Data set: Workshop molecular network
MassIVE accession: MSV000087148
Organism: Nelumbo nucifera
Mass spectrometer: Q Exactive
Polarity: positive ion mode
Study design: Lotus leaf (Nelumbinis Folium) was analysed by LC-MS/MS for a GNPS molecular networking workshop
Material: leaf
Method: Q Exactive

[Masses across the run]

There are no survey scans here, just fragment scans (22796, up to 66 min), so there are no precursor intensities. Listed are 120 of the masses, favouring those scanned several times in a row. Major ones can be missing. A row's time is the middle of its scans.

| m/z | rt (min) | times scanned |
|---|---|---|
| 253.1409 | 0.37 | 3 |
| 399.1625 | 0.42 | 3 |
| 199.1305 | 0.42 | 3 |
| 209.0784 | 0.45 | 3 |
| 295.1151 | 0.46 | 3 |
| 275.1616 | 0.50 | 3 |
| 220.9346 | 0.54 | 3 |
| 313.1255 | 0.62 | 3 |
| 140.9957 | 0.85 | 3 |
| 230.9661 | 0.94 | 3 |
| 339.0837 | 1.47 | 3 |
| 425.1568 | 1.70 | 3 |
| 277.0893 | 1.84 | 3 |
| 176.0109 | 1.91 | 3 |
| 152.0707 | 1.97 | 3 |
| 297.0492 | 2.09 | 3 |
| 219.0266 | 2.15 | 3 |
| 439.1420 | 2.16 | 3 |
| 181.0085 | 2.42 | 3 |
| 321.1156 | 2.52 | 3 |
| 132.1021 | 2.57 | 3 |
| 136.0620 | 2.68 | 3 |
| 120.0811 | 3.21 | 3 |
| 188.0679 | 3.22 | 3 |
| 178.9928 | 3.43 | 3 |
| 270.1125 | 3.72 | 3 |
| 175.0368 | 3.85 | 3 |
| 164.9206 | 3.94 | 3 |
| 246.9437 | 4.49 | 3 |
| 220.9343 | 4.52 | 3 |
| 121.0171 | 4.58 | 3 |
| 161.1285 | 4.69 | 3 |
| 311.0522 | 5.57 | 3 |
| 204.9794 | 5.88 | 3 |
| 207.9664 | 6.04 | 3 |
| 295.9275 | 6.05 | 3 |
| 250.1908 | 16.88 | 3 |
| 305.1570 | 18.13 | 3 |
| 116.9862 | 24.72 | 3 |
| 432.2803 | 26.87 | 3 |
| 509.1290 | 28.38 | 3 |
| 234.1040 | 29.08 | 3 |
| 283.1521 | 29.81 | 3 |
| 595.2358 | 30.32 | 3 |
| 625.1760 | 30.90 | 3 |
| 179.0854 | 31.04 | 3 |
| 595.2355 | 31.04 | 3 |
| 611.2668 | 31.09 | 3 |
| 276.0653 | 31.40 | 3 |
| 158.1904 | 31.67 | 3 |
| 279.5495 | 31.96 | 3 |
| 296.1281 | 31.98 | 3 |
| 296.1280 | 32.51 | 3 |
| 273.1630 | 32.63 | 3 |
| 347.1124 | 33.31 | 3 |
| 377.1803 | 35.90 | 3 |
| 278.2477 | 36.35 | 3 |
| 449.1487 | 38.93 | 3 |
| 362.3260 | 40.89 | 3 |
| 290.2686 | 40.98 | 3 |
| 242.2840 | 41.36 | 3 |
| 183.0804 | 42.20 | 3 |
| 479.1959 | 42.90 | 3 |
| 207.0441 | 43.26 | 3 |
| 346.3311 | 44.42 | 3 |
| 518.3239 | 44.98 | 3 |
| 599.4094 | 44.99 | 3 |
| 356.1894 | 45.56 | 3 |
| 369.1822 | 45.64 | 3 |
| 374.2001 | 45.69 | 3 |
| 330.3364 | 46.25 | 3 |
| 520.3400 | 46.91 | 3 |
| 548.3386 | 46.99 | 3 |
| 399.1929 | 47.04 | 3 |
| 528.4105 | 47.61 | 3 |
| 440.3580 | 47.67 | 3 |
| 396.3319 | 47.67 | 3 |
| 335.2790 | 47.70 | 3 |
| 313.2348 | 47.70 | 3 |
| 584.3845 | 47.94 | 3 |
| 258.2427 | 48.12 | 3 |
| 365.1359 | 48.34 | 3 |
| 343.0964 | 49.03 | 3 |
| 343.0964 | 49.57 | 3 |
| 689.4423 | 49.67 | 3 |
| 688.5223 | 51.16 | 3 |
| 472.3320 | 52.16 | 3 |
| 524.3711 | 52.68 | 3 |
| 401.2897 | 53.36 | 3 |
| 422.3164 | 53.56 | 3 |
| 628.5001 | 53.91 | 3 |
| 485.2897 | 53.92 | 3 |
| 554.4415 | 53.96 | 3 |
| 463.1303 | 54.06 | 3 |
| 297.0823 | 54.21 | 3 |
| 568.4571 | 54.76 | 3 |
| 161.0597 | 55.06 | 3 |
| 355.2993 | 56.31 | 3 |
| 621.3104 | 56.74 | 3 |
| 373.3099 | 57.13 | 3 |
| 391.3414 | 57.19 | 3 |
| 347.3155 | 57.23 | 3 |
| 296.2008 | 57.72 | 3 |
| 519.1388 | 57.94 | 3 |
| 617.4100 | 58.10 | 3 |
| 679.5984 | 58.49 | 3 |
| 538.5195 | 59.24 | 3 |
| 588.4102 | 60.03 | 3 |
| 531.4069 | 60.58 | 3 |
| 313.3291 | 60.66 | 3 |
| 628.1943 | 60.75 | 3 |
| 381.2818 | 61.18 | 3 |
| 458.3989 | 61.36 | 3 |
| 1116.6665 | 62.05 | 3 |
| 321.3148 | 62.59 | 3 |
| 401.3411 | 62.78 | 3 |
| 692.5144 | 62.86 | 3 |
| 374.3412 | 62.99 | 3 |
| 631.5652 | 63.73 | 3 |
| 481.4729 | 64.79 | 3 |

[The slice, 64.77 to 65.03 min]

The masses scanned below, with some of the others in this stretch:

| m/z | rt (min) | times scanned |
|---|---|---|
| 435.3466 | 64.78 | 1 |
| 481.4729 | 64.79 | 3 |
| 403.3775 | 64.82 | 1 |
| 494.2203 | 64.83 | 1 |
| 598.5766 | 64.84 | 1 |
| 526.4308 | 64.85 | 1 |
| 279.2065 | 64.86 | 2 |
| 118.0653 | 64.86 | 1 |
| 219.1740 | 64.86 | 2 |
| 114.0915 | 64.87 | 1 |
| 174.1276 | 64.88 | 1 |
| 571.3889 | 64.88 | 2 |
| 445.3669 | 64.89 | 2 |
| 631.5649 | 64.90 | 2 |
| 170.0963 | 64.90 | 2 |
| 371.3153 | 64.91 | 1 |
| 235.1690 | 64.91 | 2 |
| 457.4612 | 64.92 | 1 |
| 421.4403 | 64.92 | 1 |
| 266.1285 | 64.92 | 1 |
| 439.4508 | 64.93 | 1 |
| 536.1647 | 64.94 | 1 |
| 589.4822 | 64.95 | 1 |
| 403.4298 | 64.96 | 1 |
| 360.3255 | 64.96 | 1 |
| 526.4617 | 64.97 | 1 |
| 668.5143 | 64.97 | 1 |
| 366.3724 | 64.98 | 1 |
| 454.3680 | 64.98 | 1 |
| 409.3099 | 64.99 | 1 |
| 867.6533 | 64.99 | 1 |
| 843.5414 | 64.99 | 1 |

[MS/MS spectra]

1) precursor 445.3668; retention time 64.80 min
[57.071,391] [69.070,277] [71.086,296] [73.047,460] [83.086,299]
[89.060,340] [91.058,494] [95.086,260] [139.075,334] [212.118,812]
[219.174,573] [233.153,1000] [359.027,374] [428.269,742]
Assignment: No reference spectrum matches. No confident formula. By mass alone: 95.086 C7H11+, 89.060 C4H9O2+, 83.086 C6H11+, 71.086 C5H11+, 69.070 C5H9+. Often a marker: 89.060 (polyethylene glycol unit); isomers are possible.

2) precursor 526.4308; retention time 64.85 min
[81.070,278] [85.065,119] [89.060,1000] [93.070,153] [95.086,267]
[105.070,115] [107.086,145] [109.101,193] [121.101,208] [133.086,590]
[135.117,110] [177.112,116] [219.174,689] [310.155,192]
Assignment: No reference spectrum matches. No confident formula. By mass alone: 135.117 C10H15+, 133.086 C6H13O3+, 121.101 C9H13+, 109.101 C8H13+, 107.086 C8H11+, 105.070 C8H9+, 95.086 C7H11+, 93.070 C7H9+, 89.060 C4H9O2+, 85.065 C5H9O+, 81.070 C6H9+. Often a marker: 133.086 (polyethylene glycol unit), 89.060 (polyethylene glycol unit); isomers are possible.

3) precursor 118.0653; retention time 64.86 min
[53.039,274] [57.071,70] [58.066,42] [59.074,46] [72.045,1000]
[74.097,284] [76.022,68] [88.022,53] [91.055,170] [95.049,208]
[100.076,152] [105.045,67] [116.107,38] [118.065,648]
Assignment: Composition C8H8N+; not identified further.

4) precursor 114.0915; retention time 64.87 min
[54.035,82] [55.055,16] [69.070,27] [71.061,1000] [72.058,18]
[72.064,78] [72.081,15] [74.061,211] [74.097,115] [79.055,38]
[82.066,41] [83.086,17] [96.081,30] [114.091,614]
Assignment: Ion C6H12NO+, likely [M+H]+ of C6H11NO; structure open. Some main peaks are unassigned, so the spectrum may be mixed.

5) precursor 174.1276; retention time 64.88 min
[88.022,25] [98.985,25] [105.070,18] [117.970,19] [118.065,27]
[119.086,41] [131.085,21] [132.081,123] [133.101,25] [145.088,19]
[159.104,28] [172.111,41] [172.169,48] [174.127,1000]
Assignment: Ion C12H16N+, likely [M+H]+ of C12H15N; structure open. Estimated probability 0.74.
Fragment ions: 105.070 = C8H9+; 118.065 = C8H8N+; 119.086 = C9H11+; 131.085 = C10H11+; 132.081 = C9H10N+; 133.101 = C10H13+; 145.088 = C10H11N+•; 159.104 = C11H13N+•; 174.127 = precursor

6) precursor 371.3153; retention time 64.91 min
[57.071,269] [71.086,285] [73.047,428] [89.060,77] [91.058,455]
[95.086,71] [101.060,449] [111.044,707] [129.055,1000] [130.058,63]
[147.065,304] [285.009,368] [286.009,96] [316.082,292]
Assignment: [M+H]+ of C22H42O4; probably Di(2-ethylhexyl) adipate, CCCCC(CC)COC(=O)CCCCC(=O)OCC(CC)CCCC or a near isomer. Estimated probability 0.78.
Possible structures for C22H42O4 [M+H]+ (probability): Di(2-ethylhexyl) adipate, CCCCC(CC)COC(=O)CCCCC(=O)OCC(CC)CCCC, p=0.32; Dioctyl adipate, CCCCCCCCOC(=O)CCCCC(=O)OCCCCCCCC, p=0.13; none of these, p=0.55
Fragment ions: 57.071 = C4H9+; 71.086 = C5H11+; 95.086 = C7H11+; 101.060 = C5H9O2+; 111.044 = C6H7O2+; 129.055 = C6H9O3+; 147.065 = C6H11O4+

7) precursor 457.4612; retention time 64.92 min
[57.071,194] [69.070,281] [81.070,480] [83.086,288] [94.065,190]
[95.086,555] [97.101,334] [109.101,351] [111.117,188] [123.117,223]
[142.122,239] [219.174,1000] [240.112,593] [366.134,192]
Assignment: Ion C29H61O3+, likely [M+H]+ of C29H60O3; structure open. Estimated probability 0.96.
Fragment ions: 57.071 = C4H9+; 69.070 = C5H9+; 81.070 = C6H9+; 83.086 = C6H11+; 95.086 = C7H11+; 97.101 = C7H13+; 109.101 = C8H13+; 111.117 = C8H15+; 123.117 = C9H15+

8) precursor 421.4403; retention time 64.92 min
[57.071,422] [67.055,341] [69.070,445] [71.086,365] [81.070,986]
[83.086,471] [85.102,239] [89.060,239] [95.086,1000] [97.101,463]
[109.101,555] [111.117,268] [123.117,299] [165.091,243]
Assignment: Appears at about the same time as scan 7, and together they fit one molecule, C29H60O3, as [M+H]+ there and [M+H-2H2O]+ here. The ion is then C29H57O+.
Fragment ions: 57.071 = C4H9+; 67.055 = C5H7+; 69.070 = C5H9+; 71.086 = C5H11+; 81.070 = C6H9+; 83.086 = C6H11+; 85.102 = C6H13+; 95.086 = C7H11+; 97.101 = C7H13+; 109.101 = C8H13+; 111.117 = C8H15+; 123.117 = C9H15+

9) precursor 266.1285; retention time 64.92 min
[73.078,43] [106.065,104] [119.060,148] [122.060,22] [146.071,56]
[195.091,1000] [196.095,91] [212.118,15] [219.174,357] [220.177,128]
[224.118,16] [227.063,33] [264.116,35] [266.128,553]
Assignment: Tentative composition C16H16N3O+. Estimated probability 0.59.
Possible structures for C16H15N3O [M+H]+ (probability): 2-anilino-1-phenyl-4,5-dihydropyrimidin-6-one, O=C1CCN=C(Nc2ccccc2)N1c1ccccc1, p=0.37; none of these, p=0.63
Fragment ions: 106.065 = C7H8N+; 119.060 = C7H7N2+; 146.071 = C8H8N3+; 195.091 = C13H11N2+; 266.128 = precursor

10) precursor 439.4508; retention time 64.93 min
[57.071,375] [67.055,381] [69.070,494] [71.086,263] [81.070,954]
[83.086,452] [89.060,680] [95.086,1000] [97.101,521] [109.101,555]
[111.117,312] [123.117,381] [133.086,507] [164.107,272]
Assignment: Ion C29H59O2+, likely [M+H]+ of C29H58O2; structure open. Estimated probability 0.79.
Fragment ions: 57.071 = C4H9+; 67.055 = C5H7+; 69.070 = C5H9+; 71.086 = C5H11+; 81.070 = C6H9+; 83.086 = C6H11+; 95.086 = C7H11+; 97.101 = C7H13+; 109.101 = C8H13+; 111.117 = C8H15+; 123.117 = C9H15+

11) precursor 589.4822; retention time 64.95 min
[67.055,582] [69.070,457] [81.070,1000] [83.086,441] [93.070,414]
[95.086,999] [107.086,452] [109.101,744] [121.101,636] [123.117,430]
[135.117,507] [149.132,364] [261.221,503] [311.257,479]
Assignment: Ion C37H65O5+, likely [M+H]+ of C37H64O5; structure open. Estimated probability 0.91.
Fragment ions: 67.055 = C5H7+; 69.070 = C5H9+; 81.070 = C6H9+; 83.086 = C6H11+; 93.070 = C7H9+; 95.086 = C7H11+; 107.086 = C8H11+; 109.101 = C8H13+; 121.101 = C9H13+; 123.117 = C9H15+; 135.117 = C10H15+; 149.132 = C11H17+; 261.221 = C18H29O+

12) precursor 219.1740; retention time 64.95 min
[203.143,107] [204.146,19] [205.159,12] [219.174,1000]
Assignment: Ion C15H23O+, likely [M+H]+ of C15H22O; structure open. Estimated probability 0.76.
Fragment ions: 203.143 = C14H19O+; 205.159 = C14H21O+; 219.174 = precursor

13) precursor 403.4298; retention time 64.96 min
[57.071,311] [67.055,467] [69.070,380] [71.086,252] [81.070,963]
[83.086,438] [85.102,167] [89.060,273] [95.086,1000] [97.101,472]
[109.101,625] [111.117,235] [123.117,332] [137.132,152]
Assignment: Comes out with scan 10, and the two masses fit one molecule, C29H58O2, as [M+H]+ there and [M+H-2H2O]+ here. That would make the ion C29H55+.
Fragment ions: 57.071 = C4H9+; 67.055 = C5H7+; 69.070 = C5H9+; 71.086 = C5H11+; 81.070 = C6H9+; 83.086 = C6H11+; 85.102 = C6H13+; 95.086 = C7H11+; 97.101 = C7H13+; 109.101 = C8H13+; 111.117 = C8H15+; 123.117 = C9H15+; 137.132 = C10H17+

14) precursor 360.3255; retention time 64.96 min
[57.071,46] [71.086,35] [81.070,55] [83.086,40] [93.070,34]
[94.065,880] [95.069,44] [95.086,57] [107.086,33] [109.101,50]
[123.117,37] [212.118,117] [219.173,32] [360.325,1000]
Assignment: Ion C24H42NO+, likely [M+H]+ of C24H41NO; structure open. Estimated probability 0.84.
Possible structures for C24H41NO [M+H]+ (probability): N-phenyloctadecanamide, CCCCCCCCCCCCCCCCCC(=O)Nc1ccccc1, p=0.17; none of these, p=0.83
Fragment ions: 57.071 = C4H9+; 81.070 = C6H9+; 83.086 = C6H11+; 94.065 = C6H8N+; 95.086 = C7H11+; 109.101 = C8H13+; 123.117 = C9H15+; 360.325 = precursor

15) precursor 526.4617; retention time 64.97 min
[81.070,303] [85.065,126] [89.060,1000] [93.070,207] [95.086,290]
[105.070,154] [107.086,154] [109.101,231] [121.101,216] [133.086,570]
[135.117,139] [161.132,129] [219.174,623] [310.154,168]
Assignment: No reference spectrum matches. No confident formula. By mass alone: 135.117 C10H15+, 133.086 C6H13O3+, 121.101 C9H13+, 109.101 C8H13+, 107.086 C8H11+, 105.070 C8H9+, 95.086 C7H11+, 93.070 C7H9+, 89.060 C4H9O2+, 85.065 C5H9O+, 81.070 C6H9+. Often a marker: 133.086 (polyethylene glycol unit), 89.060 (polyethylene glycol unit); isomers are possible.

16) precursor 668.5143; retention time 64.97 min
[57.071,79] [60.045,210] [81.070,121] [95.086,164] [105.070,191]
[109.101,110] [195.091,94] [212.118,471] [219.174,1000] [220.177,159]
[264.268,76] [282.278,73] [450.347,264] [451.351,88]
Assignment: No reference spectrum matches. No confident formula. By mass alone: 109.101 C8H13+, 105.070 C8H9+, 95.086 C7H11+, 81.070 C6H9+.

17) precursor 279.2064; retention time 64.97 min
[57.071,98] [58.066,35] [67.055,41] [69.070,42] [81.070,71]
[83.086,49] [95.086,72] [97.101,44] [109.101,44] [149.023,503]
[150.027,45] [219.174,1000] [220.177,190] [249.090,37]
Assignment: Tentative composition C16H27N2O2+. Estimated probability 0.68.
Possible structures for C16H26N2O2 [M+H]+ (probability): (3,5-ditert-butyl-4-hydroxyphenyl)methylurea, CC(C)(C)c1cc(CNC(N)=O)cc(C(C)(C)C)c1O, p=0.13; CN(Cc1cc(C(C)(C)C)c(O)c(C(C)(C)C)c1)N=O (in silico), p=0.09; none of these, p=0.78
Fragment ions: 57.071 = C4H9+; 67.055 = C5H7+; 69.070 = C5H9+; 81.070 = C6H9+; 83.086 = C6H11+; 95.086 = C7H11+; 97.101 = C7H13+; 109.101 = C8H13+; 219.174 = C15H23O+

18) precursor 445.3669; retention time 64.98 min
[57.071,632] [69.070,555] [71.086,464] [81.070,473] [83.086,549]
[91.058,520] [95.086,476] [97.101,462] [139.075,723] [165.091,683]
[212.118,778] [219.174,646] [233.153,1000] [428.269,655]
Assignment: Tentative composition C29H49O3+. The call may need more than this one scan. Estimated probability 0.63.
Possible structures for C29H48O3 [M+H]+ (probability): Cc1c(C)c2c(c(C)c1O)CC(=O)C(C)(CCCC(C)CCCC(C)CCCC(C)C)O2, p=0.04; Cc1c(C)c2c(c(C=O)c1O)CCC(C)(CCCC(C)CCCC(C)CCCC(C)C)O2, p=0.04; Cc1cc2c(c(C)c1OC=O)CCC(C)(CCCC(C)CCCC(C)CCCC(C)C)O2, p=0.03; none of these, p=0.89
Fragment ions: 57.071 = C4H9+; 69.070 = C5H9+; 71.086 = C5H11+; 81.070 = C6H9+; 83.086 = C6H11+; 95.086 = C7H11+; 97.101 = C7H13+; 139.075 = C8H11O2+; 165.091 = C10H13O2+; 219.174 = C15H23O+; 233.153 = C15H21O2+

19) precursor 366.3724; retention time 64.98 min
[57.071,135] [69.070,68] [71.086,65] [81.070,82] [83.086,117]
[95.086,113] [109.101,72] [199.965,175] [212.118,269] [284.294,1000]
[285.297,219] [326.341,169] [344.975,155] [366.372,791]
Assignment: Tentative composition C24H48NO+.

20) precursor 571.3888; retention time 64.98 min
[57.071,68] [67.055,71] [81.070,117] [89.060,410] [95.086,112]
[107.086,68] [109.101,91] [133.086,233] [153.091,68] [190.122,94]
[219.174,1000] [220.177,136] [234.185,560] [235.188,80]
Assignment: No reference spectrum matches. No confident formula. By mass alone: 133.086 C6H13O3+, 109.101 C8H13+, 107.086 C8H11+, 95.086 C7H11+, 89.060 C4H9O2+, 81.070 C6H9+. Often a marker: 133.086 (polyethylene glycol unit), 89.060 (polyethylene glycol unit); isomers are possible.

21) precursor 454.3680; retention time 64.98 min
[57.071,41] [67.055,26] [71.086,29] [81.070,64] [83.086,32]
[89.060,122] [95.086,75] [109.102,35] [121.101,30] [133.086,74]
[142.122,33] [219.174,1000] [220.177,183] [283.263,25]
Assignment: Tentative composition C30H48NO2+. Estimated probability 0.51.
Fragment ions: 57.071 = C4H9+; 81.070 = C6H9+; 95.086 = C7H11+; 219.174 = C15H23O+

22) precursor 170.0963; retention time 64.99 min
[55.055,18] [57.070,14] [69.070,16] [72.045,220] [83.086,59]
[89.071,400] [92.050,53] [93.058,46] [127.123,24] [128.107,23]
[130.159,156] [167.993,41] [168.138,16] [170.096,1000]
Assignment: Composition C12H12N+; not identified further.

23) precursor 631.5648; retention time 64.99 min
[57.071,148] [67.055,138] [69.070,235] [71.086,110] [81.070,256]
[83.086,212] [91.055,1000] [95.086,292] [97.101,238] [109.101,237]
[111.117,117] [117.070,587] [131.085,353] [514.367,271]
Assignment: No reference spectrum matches. Tentative formulas, best first: C41H75O4+, score 0.64. The first would be C41H74O4 as [M+H]+. Under C41H75O4+: assigned product ions: 131.085 C10H11+, 117.070 C9H9+, 111.117 C8H15+, 109.101 C8H13+, 97.101 C7H13+, 95.086 C7H11+, 91.055 C7H7+, 83.086 C6H11+, 81.070 C6H9+, 71.086 C5H11+, 69.070 C5H9+, 67.055 C5H7+, 57.071 C4H9+.

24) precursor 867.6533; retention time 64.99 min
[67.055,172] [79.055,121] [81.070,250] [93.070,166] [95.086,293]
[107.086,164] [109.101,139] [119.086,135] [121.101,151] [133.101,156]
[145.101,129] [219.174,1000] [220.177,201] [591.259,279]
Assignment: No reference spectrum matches. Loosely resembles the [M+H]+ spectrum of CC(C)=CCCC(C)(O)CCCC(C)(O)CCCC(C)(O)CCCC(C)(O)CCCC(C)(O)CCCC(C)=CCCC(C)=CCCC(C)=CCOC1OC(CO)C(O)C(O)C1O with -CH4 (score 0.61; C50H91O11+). No confident formula. By mass alone: 145.101 C11H13+, 133.101 C10H13+, 121.101 C9H13+, 119.086 C9H11+, 109.101 C8H13+, 107.086 C8H11+, 95.086 C7H11+, 93.070 C7H9+, 81.070 C6H9+, 79.055 C6H7+.

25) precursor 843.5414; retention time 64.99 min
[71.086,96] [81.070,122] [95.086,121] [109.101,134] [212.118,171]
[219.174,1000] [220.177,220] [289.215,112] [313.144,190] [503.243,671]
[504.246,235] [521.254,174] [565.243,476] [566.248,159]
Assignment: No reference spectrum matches. No confident formula. By mass alone: 109.101 C8H13+, 95.086 C7H11+, 81.070 C6H9+.

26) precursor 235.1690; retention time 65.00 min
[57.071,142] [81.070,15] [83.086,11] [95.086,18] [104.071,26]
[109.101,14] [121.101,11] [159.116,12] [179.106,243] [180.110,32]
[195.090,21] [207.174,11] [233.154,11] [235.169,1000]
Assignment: Tentatively 3,5-Ditert-butyl-4-hydroxybenzaldehyde, CC(C)(C)c1cc(C=O)cc(C(C)(C)C)c1O or a related isomer (C15H22O2, [M+H]+). Estimated probability 0.55.
Possible structures for C15H22O2 [M+H]+ (probability): 3,5-Ditert-butyl-4-hydroxybenzaldehyde, CC(C)(C)c1cc(C=O)cc(C(C)(C)C)c1O, p=0.41; 3,5-Di-tert-butylsalicylaldehyde, CC(C)(C)c1cc(C=O)c(O)c(C(C)(C)C)c1, p=0.06; none of these, p=0.53
Fragment ions: 57.071 = C4H9+; 81.070 = C6H9+; 83.086 = C6H11+; 95.086 = C7H11+; 109.101 = C8H13+; 121.101 = C9H13+; 159.116 = C12H15+; 179.106 = C11H15O2+; 207.174 = C14H23O+; 235.169 = precursor

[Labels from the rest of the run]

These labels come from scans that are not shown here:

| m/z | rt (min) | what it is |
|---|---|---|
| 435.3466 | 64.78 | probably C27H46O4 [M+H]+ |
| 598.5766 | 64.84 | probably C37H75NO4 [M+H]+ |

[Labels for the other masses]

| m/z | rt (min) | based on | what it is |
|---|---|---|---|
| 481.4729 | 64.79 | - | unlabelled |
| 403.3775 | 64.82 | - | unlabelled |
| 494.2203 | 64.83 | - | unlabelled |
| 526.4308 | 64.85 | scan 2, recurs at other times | unlabelled (perhaps background, or a peak's tail) |
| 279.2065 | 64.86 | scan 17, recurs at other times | tentatively C16H27N2O2+ (perhaps background, or a peak's tail) |
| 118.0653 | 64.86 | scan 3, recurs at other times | probably C8H8N+ (perhaps background, or a peak's tail) |
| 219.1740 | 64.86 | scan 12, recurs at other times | probably C15H22O [M+H]+ (perhaps background, or a peak's tail) |
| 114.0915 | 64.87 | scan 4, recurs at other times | probably C6H11NO [M+H]+ (the spectrum may be mixed) (perhaps background, or a peak's tail) |
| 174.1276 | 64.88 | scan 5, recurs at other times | probably C12H15N [M+H]+ (perhaps background, or a peak's tail) |
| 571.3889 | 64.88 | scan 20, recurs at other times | unlabelled (perhaps background, or a peak's tail) |
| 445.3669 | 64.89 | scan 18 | tentatively C29H49O3+ |
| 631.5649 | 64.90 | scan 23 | unlabelled |
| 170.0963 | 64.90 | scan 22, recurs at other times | probably C12H12N+ (perhaps background, or a peak's tail) |
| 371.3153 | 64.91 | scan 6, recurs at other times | likely Di(2-ethylhexyl) adipate or an isomer, C22H42O4 [M+H]+, usually a lab contaminant (perhaps background, or a peak's tail) |
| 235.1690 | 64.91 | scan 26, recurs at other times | tentatively 3,5-Ditert-butyl-4-hydroxybenzaldehyde or an isomer, C15H22O2 [M+H]+, usually a lab contaminant (perhaps background, or a peak's tail) |
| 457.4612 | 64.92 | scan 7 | probably C29H60O3 [M+H]+ |
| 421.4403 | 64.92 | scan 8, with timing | probably [M+H-2H2O]+ of the molecule that gives 457.4612 (C29H60O3) |
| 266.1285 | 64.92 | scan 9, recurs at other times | tentatively C16H16N3O+ (perhaps background, or a peak's tail) |
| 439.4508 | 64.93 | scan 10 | probably C29H58O2 [M+H]+ |
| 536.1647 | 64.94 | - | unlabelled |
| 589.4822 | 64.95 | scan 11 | probably C37H64O5 [M+H]+ |
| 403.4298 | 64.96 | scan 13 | tentatively C29H55+ |
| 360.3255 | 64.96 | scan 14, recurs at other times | probably C24H41NO [M+H]+ (perhaps background, or a peak's tail) |
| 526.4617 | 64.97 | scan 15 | unlabelled |
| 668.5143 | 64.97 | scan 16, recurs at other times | unlabelled (perhaps background, or a peak's tail) |
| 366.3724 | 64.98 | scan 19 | tentatively C24H48NO+ |
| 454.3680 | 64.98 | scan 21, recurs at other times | tentatively C30H48NO2+ (perhaps background, or a peak's tail) |
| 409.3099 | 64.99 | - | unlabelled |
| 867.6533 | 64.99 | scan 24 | unlabelled |
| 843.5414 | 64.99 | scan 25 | unlabelled |

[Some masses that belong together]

- At 64.92 min, 2 masses probably come from one molecule, C29H60O3: 457.4612 [M+H]+ and 421.4403 [M+H-2H2O]+.